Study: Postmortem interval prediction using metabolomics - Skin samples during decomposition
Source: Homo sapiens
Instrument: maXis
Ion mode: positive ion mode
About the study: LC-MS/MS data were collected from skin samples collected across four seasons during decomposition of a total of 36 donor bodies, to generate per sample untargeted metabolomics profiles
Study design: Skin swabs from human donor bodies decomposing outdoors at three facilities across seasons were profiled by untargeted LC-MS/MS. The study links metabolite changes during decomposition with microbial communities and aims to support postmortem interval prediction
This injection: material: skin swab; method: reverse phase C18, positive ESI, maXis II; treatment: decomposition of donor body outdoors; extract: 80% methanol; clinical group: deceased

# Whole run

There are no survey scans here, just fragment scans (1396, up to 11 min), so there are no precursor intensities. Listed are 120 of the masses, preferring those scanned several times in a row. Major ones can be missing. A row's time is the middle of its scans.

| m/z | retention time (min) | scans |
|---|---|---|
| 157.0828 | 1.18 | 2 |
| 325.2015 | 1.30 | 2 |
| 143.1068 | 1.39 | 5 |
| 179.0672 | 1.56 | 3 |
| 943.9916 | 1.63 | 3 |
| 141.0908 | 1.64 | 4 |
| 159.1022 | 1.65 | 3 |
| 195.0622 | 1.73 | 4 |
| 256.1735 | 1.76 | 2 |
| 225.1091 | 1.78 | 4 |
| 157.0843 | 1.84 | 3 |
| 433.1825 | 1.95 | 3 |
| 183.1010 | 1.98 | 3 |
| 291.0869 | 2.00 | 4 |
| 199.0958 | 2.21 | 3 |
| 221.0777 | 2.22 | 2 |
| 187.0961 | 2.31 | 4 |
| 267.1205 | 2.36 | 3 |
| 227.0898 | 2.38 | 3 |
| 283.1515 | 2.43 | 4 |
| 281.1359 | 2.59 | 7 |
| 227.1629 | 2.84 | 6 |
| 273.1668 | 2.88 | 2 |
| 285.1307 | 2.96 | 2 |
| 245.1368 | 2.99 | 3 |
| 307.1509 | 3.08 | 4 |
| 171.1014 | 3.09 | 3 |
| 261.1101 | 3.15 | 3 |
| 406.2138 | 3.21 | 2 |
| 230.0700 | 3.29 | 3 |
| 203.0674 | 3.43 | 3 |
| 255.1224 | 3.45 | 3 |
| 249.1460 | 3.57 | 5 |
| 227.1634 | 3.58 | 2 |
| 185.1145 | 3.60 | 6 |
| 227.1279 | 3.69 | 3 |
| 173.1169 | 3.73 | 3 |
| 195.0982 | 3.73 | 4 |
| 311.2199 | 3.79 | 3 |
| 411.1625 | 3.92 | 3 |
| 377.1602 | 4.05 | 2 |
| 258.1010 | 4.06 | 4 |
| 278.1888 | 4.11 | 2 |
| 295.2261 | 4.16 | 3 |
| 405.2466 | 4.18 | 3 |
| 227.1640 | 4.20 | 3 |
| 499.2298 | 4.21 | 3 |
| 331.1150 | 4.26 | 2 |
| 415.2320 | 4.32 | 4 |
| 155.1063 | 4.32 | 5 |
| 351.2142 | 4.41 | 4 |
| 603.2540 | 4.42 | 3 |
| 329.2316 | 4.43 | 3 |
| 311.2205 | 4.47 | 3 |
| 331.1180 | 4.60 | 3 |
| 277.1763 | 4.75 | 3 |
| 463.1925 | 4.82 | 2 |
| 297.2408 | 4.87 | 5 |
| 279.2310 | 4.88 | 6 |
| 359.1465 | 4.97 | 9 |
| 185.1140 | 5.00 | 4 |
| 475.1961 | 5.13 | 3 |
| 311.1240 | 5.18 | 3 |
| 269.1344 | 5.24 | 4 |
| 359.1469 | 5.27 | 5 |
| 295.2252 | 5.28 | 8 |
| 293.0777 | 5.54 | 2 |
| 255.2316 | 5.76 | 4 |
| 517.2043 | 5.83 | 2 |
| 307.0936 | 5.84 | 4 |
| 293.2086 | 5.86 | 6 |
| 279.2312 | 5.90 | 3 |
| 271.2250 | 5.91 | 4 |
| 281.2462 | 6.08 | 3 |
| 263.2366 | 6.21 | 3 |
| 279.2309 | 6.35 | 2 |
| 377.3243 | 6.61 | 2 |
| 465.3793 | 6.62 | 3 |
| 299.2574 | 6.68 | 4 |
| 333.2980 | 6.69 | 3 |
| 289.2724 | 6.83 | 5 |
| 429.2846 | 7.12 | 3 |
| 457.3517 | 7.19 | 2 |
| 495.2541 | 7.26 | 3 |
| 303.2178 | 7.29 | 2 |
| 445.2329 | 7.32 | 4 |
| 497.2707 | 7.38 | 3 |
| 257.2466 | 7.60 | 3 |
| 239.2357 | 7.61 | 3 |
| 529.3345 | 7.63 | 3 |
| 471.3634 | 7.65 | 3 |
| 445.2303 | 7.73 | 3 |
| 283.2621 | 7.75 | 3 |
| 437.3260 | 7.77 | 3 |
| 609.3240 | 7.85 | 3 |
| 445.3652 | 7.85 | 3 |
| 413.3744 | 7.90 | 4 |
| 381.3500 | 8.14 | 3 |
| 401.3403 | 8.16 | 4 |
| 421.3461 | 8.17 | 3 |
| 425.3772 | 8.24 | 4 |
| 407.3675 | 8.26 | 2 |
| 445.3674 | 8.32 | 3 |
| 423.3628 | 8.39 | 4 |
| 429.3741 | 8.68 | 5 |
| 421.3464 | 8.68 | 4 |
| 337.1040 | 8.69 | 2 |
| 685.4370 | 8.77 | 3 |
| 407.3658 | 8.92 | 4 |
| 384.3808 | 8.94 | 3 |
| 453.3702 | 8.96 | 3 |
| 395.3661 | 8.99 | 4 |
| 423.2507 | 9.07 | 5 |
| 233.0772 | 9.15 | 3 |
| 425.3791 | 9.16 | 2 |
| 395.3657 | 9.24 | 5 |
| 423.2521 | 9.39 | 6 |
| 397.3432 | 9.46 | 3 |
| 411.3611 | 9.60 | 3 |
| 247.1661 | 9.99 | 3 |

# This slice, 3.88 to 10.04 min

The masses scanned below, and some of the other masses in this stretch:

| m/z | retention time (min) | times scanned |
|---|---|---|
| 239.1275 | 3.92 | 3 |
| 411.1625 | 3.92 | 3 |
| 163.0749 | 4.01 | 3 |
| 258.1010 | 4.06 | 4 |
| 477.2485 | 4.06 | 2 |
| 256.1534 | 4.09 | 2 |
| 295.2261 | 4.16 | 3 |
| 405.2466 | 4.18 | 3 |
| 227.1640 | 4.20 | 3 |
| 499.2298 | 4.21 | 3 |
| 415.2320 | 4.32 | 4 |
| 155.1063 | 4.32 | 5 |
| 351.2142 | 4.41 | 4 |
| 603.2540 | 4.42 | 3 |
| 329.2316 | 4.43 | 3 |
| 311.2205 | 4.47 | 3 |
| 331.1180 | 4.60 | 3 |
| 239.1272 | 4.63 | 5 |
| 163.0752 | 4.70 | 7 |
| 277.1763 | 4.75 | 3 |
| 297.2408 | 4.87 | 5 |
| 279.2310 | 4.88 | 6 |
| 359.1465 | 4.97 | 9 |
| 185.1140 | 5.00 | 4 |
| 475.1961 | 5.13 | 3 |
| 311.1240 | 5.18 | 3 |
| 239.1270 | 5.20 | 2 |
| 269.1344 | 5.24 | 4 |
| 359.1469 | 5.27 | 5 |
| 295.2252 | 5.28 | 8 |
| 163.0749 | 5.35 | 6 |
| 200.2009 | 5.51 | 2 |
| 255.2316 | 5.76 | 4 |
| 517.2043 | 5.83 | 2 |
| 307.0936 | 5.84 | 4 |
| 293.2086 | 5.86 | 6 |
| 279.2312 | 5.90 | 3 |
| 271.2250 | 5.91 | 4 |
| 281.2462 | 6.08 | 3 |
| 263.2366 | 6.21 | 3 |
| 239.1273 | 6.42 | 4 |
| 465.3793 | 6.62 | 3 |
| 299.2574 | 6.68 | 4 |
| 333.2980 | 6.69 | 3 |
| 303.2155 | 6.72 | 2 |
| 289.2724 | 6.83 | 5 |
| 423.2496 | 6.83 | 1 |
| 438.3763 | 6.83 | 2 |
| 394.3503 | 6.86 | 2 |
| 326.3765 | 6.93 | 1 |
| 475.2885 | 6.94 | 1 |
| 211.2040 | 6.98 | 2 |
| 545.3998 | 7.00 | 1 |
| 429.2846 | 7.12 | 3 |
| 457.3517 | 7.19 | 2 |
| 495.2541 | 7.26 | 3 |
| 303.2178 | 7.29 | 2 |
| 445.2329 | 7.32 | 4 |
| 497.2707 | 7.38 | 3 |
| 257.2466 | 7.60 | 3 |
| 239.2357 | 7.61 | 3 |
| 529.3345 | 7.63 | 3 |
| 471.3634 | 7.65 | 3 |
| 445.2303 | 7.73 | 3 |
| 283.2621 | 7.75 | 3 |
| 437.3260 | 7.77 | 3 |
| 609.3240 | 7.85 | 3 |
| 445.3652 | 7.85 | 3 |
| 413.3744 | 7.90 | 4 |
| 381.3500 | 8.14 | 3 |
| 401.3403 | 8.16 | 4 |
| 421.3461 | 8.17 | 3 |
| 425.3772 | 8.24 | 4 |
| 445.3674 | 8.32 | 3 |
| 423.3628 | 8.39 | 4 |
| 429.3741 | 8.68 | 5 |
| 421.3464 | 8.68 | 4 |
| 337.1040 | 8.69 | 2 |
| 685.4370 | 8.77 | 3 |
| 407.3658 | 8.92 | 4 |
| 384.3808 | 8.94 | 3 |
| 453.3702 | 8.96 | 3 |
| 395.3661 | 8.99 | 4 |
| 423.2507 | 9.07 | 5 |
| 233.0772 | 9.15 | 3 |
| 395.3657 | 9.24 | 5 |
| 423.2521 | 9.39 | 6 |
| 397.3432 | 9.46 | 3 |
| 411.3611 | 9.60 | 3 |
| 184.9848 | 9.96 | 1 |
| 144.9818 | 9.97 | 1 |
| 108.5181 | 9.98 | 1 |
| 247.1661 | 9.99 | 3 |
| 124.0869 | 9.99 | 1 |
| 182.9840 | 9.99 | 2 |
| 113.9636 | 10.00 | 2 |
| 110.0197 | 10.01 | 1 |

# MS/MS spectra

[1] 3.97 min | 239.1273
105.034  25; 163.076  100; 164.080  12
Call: C13H19O4+; most likely C13H18O4 as [M+H]+. No structure assigned. Likely class: Benzene and substituted derivatives.
Peak assignments: 163.076 C10H11O2+ loss of C3H8O2; 105.034 C7H5O+ loss of C6H14O3

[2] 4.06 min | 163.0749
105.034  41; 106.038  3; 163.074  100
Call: Ion formula C10H11O2+; adduct and structure open.
Candidates, with the chance of each: Allyl benzoate, C=CCOC(=O)c1ccccc1 as [M+H]+ (38%); Benzoylacetone, CC(=O)CC(=O)c1ccccc1 as [M+H]+ (11%); 3-hydroxypropyl benzoate, O=C(OCCCO)c1ccccc1 as [M+H-H2O]+ (6%); something else (45%)
Peak assignments: 163.074 precursor; 105.034 C7H5O+ loss of C3H6O

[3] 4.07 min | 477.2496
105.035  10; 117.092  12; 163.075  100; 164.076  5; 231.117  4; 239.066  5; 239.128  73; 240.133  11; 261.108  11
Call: Ion formula C26H37O8+; adduct and structure open.
Peak assignments: 239.128 C13H19O4+; 163.075 C10H11O2+; 117.092 C6H13O2+; 105.035 C7H5O+

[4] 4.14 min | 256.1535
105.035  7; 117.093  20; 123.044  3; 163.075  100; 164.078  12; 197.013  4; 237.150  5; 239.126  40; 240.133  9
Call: C13H22NO4+; most likely C13H18O4 as [M+NH4]+. No structure assigned. Likely class: Benzene and substituted derivatives.
Peak assignments: 239.126 C13H19O4+ loss of NH3; 163.075 C10H11O2+; 117.093 C6H13O2+ loss of C7H9NO2; 105.035 C7H5O+

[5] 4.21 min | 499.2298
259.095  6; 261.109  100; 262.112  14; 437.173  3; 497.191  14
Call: Ion formula C26H36NaO8+; adduct and structure open.
Peak assignments: 261.109 C13H18NaO4+

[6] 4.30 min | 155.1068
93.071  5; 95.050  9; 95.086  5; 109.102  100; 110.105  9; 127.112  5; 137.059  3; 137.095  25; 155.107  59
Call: C9H15O2+; most likely C9H14O2 as [M+H]+. No structure assigned.
Candidates for C9H14O2 [M+H]+, with the chance of each: 2-nonen-4-olide, CCCCCC1C=CC(=O)O1 (43%); 2-butan-2-yl-2,3-dihydropyran-6-one, CCC(C)C1CC=CC(=O)O1 (5%); 2-butyl-3-methyl-2H-furan-5-one, CCCCC1OC(=O)C=C1C (3%); something else (49%)
Peak assignments: 155.107 precursor; 137.095 C9H13O+ loss of H2O; 127.112 C8H15O+ loss of CO; 109.102 C8H13+ loss of CH2O2; 95.086 C7H11+ loss of C2H4O2; 95.050 C6H7O+ loss of C3H8O; 93.071 C7H9+ loss of C2H6O2

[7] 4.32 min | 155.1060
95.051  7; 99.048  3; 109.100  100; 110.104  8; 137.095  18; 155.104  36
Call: C9H15O2+; most likely C9H14O2 as [M+H]+. No structure assigned.
Candidates for C9H14O2 [M+H]+, with the chance of each: 2-nonen-4-olide, CCCCCC1C=CC(=O)O1 (43%); 2-butan-2-yl-2,3-dihydropyran-6-one, CCC(C)C1CC=CC(=O)O1 (5%); 2-butyl-3-methyl-2H-furan-5-one, CCCCC1OC(=O)C=C1C (3%); something else (49%)
Peak assignments: 137.095 C9H13O+ loss of H2O; 109.100 C8H13+ loss of CH2O2; 95.051 C6H7O+ loss of C3H8O

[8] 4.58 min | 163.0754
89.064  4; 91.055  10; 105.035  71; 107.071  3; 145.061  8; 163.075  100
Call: Best ion formula, uncertain: C10H11O2+. May be an in-source fragment.
Peak assignments: 163.075 precursor; 105.035 C7H5O+ loss of C3H6O; 91.055 C7H7+ loss of C3H4O2

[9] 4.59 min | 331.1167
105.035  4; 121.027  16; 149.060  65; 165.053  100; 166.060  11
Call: C18H19O6+; most likely C18H18O6 as [M+H]+. No structure assigned.
Candidates for C18H18O6 [M+H]+, with the chance of each: O=C(OCCOCCOC(=O)c1ccc(O)cc1)c1ccccc1 (in silico) (15%); O=C(OCCOCCOC(=O)c1ccccc1O)c1ccccc1 (in silico) (3%); something else (82%)
Peak assignments: 165.053 C9H9O3+ loss of C9H10O3; 149.060 C9H9O2+ loss of C9H10O4; 121.027 C7H5O2+

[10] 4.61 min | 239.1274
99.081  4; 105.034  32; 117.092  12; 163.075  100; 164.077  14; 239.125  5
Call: C13H19O4+; most likely C13H18O4 as [M+H]+. No structure assigned. Likely class: Benzene and substituted derivatives.
Peak assignments: 163.075 C10H11O2+ loss of C3H8O2; 117.092 C6H13O2+ loss of C7H6O2; 105.034 C7H5O+ loss of C6H14O3

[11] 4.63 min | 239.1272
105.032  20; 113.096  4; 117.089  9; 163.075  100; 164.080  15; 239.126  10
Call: C13H19O4+; most likely C13H18O4 as [M+H]+. No structure assigned. Likely class: Benzene and substituted derivatives.
Peak assignments: 239.126 precursor; 163.075 C10H11O2+ loss of C3H8O2; 105.032 C7H5O+ loss of C6H14O3

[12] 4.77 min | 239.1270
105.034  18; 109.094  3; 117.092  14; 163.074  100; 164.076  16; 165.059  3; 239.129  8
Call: C13H19O4+; most likely C13H18O4 as [M+H]+. No structure assigned. Likely class: Benzene and substituted derivatives.
Peak assignments: 239.129 precursor; 163.074 C10H11O2+ loss of C3H8O2; 117.092 C6H13O2+ loss of C7H6O2; 105.034 C7H5O+ loss of C6H14O3

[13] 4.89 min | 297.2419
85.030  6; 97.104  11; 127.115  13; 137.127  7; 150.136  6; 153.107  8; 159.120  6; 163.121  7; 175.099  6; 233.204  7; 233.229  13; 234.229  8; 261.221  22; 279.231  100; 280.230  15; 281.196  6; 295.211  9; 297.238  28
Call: Ion formula C18H33O3+; adduct and structure open.
Peak assignments: 279.231 C18H31O2+ loss of H2O; 261.221 C18H29O+ loss of 2 H2O; 233.229 C17H29+ loss of CH2O2 + H2O; 85.030 C4H5O2+

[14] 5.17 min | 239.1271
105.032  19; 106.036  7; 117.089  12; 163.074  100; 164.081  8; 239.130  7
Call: C13H19O4+; most likely C13H18O4 as [M+H]+. No structure assigned. Likely class: Benzene and substituted derivatives.
Peak assignments: 239.130 precursor; 163.074 C10H11O2+ loss of C3H8O2; 105.032 C7H5O+ loss of C6H14O3

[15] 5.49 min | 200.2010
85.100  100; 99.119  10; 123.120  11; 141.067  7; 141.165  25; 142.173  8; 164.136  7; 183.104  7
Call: Ion formula C12H26NO+; adduct and structure open.
Peak assignments: 141.165 C10H21+ loss of C2H5NO; 85.100 C6H13+ loss of C6H13NO

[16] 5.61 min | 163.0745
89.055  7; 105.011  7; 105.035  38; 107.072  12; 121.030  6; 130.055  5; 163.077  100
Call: Ion formula C10H11O2+; adduct and structure open.
Candidates, with the chance of each: Benzoylacetone, CC(=O)CC(=O)c1ccccc1 as [M+H]+ (23%); Allyl benzoate, C=CCOC(=O)c1ccccc1 as [M+H]+ (10%); 3-hydroxypropyl benzoate, O=C(OCCCO)c1ccccc1 as [M+H-H2O]+ (9%); something else (58%)
Peak assignments: 163.077 precursor; 121.030 C7H5O2+ loss of C3H6; 105.035 C7H5O+ loss of C3H6O

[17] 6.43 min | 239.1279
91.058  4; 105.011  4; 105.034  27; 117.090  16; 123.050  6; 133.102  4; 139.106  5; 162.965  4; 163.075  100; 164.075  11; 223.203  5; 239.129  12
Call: C13H19O4+; most likely C13H18O4 as [M+H]+. No structure assigned. Likely class: Benzene and substituted derivatives.
Peak assignments: 239.129 precursor; 163.075 C10H11O2+ loss of C3H8O2; 117.090 C6H13O2+ loss of C7H6O2; 105.034 C7H5O+ loss of C6H14O3

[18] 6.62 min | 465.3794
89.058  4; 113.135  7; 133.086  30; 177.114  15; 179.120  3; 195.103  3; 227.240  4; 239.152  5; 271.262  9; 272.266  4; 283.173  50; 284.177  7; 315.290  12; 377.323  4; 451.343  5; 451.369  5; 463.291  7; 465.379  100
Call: C25H53O7+; most likely C25H52O7 as [M+H]+. No structure assigned.
Candidates for C25H52O7 [M+H]+, with the chance of each: CCCCCCCCCCCCCOCCOCCOCCOCCOCCOCCO (34%); CC(C)CCCCCCCCCCOCCOCCOCCOCCOCCOCCO (13%); something else (53%)
Peak assignments: 465.379 precursor; 377.323 C21H45O5+ loss of C4H8O2; 315.290 C19H39O3+ loss of C6H14O4; 283.173 C12H27O7+ loss of C13H26; 271.262 C17H35O2+ loss of C8H18O5; 195.103 C11H15O3+

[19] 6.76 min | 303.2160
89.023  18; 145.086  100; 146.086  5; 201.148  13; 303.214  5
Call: C16H31O5+; most likely C16H30O5 as [M+H]+. No structure assigned. Likely class: Fatty Acyls.
Candidates for C16H30O5 [M+H]+, with the chance of each: dibutyl 2-butoxybutanedioate, CCCCOC(=O)CC(OCCCC)C(=O)OCCCC (50%); bis(2-methylpropyl) 2-(2-methylpropoxy)butanedioate, CC(C)COC(=O)CC(OCC(C)C)C(=O)OCC(C)C (15%); something else (35%)
Peak assignments: 303.214 precursor; 201.148 C11H21O3+ loss of C5H10O2; 145.086 C7H13O3+ loss of C9H18O2; 89.023 C3H5O3+

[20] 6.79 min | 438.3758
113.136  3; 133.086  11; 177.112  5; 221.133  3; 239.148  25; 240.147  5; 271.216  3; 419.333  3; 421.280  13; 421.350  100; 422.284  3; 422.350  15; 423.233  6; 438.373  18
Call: Best ion formula, uncertain: C23H52NO6+.
Candidates for C23H48O6 [M+NH4]+, with the chance of each: 2-[2-[2-[2-(2-tridecoxyethoxy)ethoxy]ethoxy]ethoxy]ethanol, CCCCCCCCCCCCCOCCOCCOCCOCCOCCO (22%); something else (78%)
Peak assignments: 422.350 C22H48NO6+ loss of CH4; 421.350 C23H49O6+ loss of NH3; 239.148 C10H23O6+ loss of C13H29N

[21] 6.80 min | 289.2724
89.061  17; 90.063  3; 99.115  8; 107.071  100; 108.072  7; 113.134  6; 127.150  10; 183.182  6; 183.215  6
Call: C17H37O3+; most likely C17H36O3 as [M+H]+. No structure assigned.
Candidates for C17H36O3 [M+H]+, with the chance of each: 2-(2-tridecoxyethoxy)ethanol, CCCCCCCCCCCCCOCCOCCO (39%); 2-[2-(11-methyldodecoxy)ethoxy]ethanol, CC(C)CCCCCCCCCCOCCOCCO (4%); something else (57%)
Peak assignments: 127.150 C9H19+ loss of C8H18O3; 113.134 C8H17+ loss of C9H20O3; 107.071 C4H11O3+ loss of C13H26; 99.115 C7H15+ loss of C10H22O3

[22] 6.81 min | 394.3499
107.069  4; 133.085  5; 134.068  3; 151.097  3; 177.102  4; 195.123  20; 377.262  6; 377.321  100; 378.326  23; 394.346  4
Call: Ion formula C21H48NO5+; adduct and structure open. A better scan would help confirm this.

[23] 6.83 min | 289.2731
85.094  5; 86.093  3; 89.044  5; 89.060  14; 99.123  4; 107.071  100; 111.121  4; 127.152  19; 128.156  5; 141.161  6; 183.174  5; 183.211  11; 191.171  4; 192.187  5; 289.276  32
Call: C17H37O3+; most likely C17H36O3 as [M+H]+. No structure assigned. A better scan would help confirm this.
Candidates for C17H36O3 [M+H]+, with the chance of each: 2-(2-tridecoxyethoxy)ethanol, CCCCCCCCCCCCCOCCOCCO (10%); something else (90%)
Peak assignments: 289.276 precursor; 183.211 C13H27+ loss of C4H10O3; 107.071 C4H11O3+ loss of C13H26

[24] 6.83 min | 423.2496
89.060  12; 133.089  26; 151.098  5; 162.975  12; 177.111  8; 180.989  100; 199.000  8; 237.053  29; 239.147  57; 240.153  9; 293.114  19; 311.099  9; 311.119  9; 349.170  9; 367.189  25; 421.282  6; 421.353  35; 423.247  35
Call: [M+H]+ of C20H39O7P; best candidate, uncertain: dibutyl 2-dibutoxyphosphorylbutanedioate, CCCCOC(=O)CC(C(=O)OCCCC)P(=O)(OCCCC)OCCCC. A better scan would help confirm this.
Candidates for C20H39O7P [M+H]+, with the chance of each: dibutyl 2-dibutoxyphosphorylbutanedioate, CCCCOC(=O)CC(C(=O)OCCCC)P(=O)(OCCCC)OCCCC (58%); (1,4-dioctoxy-1,4-dioxobutan-2-yl)phosphonic acid, CCCCCCCCOC(=O)CC(C(=O)OCCCCCCCC)P(=O)(O)O (7%); 2-dioctoxyphosphorylbutanedioic acid, CCCCCCCCOP(=O)(OCCCCCCCC)C(CC(=O)O)C(=O)O (3%); something else (32%)
Peak assignments: 423.247 precursor; 367.189 C16H32O7P+ loss of C4H8; 293.114 C12H22O6P+ loss of C8H18O; 237.053 C8H14O6P+ loss of C12H26O; 199.000 C4H8O7P+; 180.989 C4H6O6P+; 177.111 C8H17O4+; 151.098 C6H15O4+; 89.060 C4H9O2+

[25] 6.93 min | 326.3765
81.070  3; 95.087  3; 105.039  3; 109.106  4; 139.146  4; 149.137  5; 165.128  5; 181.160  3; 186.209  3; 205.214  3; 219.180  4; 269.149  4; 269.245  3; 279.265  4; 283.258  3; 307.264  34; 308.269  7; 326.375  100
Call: Ion formula C22H48N+; adduct and structure open. A better scan would help confirm this.

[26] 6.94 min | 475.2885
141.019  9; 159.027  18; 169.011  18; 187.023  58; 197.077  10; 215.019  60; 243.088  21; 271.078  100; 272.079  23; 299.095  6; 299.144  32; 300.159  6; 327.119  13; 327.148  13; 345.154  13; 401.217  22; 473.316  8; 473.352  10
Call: Ion formula C24H43O9+; adduct and structure open. A better scan would help confirm this. Some main peaks are unassigned, so the spectrum may be mixed.

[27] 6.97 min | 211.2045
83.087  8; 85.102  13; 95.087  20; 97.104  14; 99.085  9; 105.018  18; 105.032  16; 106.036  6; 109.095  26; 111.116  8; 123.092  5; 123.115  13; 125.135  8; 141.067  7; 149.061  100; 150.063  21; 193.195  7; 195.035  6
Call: Ion formula C14H27O+; adduct and structure open. A better scan would help confirm this. Some main peaks are unassigned, so the spectrum may be mixed.

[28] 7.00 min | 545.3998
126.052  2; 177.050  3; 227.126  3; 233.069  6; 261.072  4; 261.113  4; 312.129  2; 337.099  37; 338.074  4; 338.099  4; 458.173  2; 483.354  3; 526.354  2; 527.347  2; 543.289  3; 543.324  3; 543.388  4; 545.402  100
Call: Best ion formula, uncertain: C28H58NaO8+. Another ion of the same compound would help confirm this.

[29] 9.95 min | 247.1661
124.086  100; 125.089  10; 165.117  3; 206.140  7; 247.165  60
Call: Best ion formula, uncertain: C12H19N6+.
Peak assignments: 247.165 precursor; 206.140 C10H16N5+ loss of C2H3N; 124.086 C6H10N3+ loss of C6H9N3

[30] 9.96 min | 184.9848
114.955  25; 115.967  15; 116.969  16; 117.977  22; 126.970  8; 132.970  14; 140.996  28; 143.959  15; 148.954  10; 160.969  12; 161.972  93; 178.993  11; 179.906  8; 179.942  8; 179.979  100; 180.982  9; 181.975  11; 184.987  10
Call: Reads as inorganic or metal-containing ion.

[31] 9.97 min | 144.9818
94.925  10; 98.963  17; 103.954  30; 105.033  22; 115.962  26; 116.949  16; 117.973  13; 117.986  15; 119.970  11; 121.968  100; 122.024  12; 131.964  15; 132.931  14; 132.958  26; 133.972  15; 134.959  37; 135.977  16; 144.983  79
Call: Best ion formula, uncertain: C5H2N2NaS+. A better scan would help confirm this. Some main peaks are unassigned, so the spectrum may be mixed.

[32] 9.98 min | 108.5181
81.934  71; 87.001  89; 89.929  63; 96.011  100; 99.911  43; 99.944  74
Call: Reads as inorganic or metal-containing ion. A better scan would help confirm this.

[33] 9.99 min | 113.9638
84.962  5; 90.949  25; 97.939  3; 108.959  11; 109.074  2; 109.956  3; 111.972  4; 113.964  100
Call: Reads as iron adduct ion (FeC2H4NO+). A better scan would help confirm this.

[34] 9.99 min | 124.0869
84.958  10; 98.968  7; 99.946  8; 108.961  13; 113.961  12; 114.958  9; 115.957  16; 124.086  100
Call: Best ion formula, uncertain: C6H10N3+. A better scan would help confirm this.

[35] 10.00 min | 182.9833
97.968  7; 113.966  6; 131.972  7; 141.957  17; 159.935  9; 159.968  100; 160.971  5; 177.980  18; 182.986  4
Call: Reads as inorganic or metal-containing ion.

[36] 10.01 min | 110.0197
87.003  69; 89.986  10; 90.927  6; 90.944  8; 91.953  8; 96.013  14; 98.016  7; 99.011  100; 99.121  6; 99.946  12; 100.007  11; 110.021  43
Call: Reads as inorganic or metal-containing ion. A better scan would help confirm this.

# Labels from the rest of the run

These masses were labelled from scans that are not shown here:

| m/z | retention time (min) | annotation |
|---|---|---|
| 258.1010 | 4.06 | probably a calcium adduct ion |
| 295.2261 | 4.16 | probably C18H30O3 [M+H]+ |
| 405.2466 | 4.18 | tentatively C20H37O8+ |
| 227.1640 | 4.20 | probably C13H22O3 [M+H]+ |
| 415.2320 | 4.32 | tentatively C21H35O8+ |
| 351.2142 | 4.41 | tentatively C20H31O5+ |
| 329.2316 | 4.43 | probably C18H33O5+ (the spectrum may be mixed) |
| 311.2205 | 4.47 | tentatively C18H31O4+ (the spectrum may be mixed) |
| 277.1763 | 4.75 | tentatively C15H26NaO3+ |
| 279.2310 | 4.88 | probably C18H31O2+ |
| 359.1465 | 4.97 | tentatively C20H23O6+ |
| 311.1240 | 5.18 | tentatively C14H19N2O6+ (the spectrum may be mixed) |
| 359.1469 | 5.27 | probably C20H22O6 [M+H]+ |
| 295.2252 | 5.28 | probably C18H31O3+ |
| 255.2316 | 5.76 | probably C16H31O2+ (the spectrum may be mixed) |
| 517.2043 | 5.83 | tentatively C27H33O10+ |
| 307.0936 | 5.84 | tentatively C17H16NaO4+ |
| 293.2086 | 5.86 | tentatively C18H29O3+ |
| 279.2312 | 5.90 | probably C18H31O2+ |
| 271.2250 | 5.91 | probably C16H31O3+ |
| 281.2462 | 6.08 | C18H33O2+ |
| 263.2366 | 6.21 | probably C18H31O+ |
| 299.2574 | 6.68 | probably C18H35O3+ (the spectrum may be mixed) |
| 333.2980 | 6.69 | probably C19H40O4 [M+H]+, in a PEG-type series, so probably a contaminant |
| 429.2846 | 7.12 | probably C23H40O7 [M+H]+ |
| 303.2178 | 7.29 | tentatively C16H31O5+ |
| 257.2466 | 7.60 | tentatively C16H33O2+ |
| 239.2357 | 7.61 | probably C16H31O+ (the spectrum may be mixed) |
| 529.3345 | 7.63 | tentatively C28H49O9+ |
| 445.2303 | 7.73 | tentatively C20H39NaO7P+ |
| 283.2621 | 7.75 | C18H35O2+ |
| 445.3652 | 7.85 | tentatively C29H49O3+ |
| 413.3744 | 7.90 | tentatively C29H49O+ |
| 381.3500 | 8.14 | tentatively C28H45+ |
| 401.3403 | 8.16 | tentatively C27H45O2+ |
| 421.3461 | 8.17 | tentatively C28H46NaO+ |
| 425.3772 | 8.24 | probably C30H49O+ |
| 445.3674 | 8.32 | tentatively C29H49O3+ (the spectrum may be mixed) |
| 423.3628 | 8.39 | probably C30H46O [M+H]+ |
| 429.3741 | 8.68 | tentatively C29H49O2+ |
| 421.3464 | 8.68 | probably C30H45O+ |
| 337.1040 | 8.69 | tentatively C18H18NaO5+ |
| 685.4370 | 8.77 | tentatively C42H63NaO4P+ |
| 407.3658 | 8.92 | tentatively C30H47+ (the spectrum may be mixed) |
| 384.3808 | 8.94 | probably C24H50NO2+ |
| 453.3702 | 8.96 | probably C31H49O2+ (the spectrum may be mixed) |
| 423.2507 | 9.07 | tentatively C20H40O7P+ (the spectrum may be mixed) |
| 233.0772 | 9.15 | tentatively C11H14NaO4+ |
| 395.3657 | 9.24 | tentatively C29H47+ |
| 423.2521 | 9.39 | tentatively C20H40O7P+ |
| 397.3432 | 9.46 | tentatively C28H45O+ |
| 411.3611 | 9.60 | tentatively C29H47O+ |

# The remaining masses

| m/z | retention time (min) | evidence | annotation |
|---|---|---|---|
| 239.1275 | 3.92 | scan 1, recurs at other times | probably C13H18O4 [M+H]+ (perhaps background, or a peak's tail) |
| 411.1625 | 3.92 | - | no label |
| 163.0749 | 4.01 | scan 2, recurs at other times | C10H11O2+ (perhaps background, or a peak's tail) |
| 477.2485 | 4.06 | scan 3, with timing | probably [2M+H]+ of the molecule that gives 256.1534 (C13H18O4) |
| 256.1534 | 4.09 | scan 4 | probably C13H18O4 [M+NH4]+ |
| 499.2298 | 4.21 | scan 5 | C26H36NaO8+ |
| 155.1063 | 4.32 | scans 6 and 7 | probably C9H14O2 [M+H]+ |
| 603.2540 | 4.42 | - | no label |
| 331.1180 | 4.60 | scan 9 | probably C18H18O6 [M+H]+ |
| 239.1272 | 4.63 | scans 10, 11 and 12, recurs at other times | probably C13H18O4 [M+H]+ (perhaps background, or a peak's tail) |
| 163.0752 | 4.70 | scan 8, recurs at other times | tentatively C10H11O2+ (perhaps background, or a peak's tail) |
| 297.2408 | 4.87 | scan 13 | C18H33O3+ |
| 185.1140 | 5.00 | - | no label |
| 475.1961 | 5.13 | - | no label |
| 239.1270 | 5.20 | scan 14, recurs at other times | probably C13H18O4 [M+H]+ (perhaps background, or a peak's tail) |
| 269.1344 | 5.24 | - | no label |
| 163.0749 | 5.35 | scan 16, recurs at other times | C10H11O2+ (perhaps background, or a peak's tail) |
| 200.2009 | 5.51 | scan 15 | C12H26NO+ |
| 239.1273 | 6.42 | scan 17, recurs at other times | probably C13H18O4 [M+H]+ (perhaps background, or a peak's tail) |
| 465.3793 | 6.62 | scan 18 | probably C25H52O7 [M+H]+, in a PEG-type series, so probably a contaminant |
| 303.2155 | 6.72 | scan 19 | probably C16H30O5 [M+H]+ |
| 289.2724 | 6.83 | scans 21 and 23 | probably C17H36O3 [M+H]+, in a PEG-type series, so probably a contaminant |
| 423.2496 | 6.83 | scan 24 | tentatively dibutyl 2-dibutoxyphosphorylbutanedioate, C20H39O7P [M+H]+, usually a lab contaminant |
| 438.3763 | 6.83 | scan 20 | tentatively C23H52NO6+ |
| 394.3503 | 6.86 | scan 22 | probably C21H48NO5+ |
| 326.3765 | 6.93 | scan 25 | probably C22H48N+ |
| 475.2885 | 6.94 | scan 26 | probably C24H43O9+ (the spectrum may be mixed) |
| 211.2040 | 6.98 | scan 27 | probably C14H27O+ (the spectrum may be mixed) |
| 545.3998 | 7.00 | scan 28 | tentatively C28H58NaO8+ |
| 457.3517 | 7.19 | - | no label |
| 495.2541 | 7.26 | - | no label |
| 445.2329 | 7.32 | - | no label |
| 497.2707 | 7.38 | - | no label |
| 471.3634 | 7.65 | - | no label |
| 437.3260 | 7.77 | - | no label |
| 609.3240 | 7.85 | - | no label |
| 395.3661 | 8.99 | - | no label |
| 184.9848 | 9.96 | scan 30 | probably an inorganic or metal-containing ion |
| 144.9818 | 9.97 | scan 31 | tentatively C5H2N2NaS+ (the spectrum may be mixed) |
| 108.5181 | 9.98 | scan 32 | probably an inorganic or metal-containing ion |
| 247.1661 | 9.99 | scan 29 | tentatively C12H19N6+ |
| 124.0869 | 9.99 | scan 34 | tentatively C6H10N3+ |
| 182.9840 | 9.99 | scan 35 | probably an inorganic or metal-containing ion |
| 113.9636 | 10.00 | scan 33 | probably an iron adduct ion |
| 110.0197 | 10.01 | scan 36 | probably an inorganic or metal-containing ion |

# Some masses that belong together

- At 4.09 min, 2 masses probably come from one molecule, C13H18O4: 256.1534 [M+NH4]+ and 477.2485 [2M+H]+.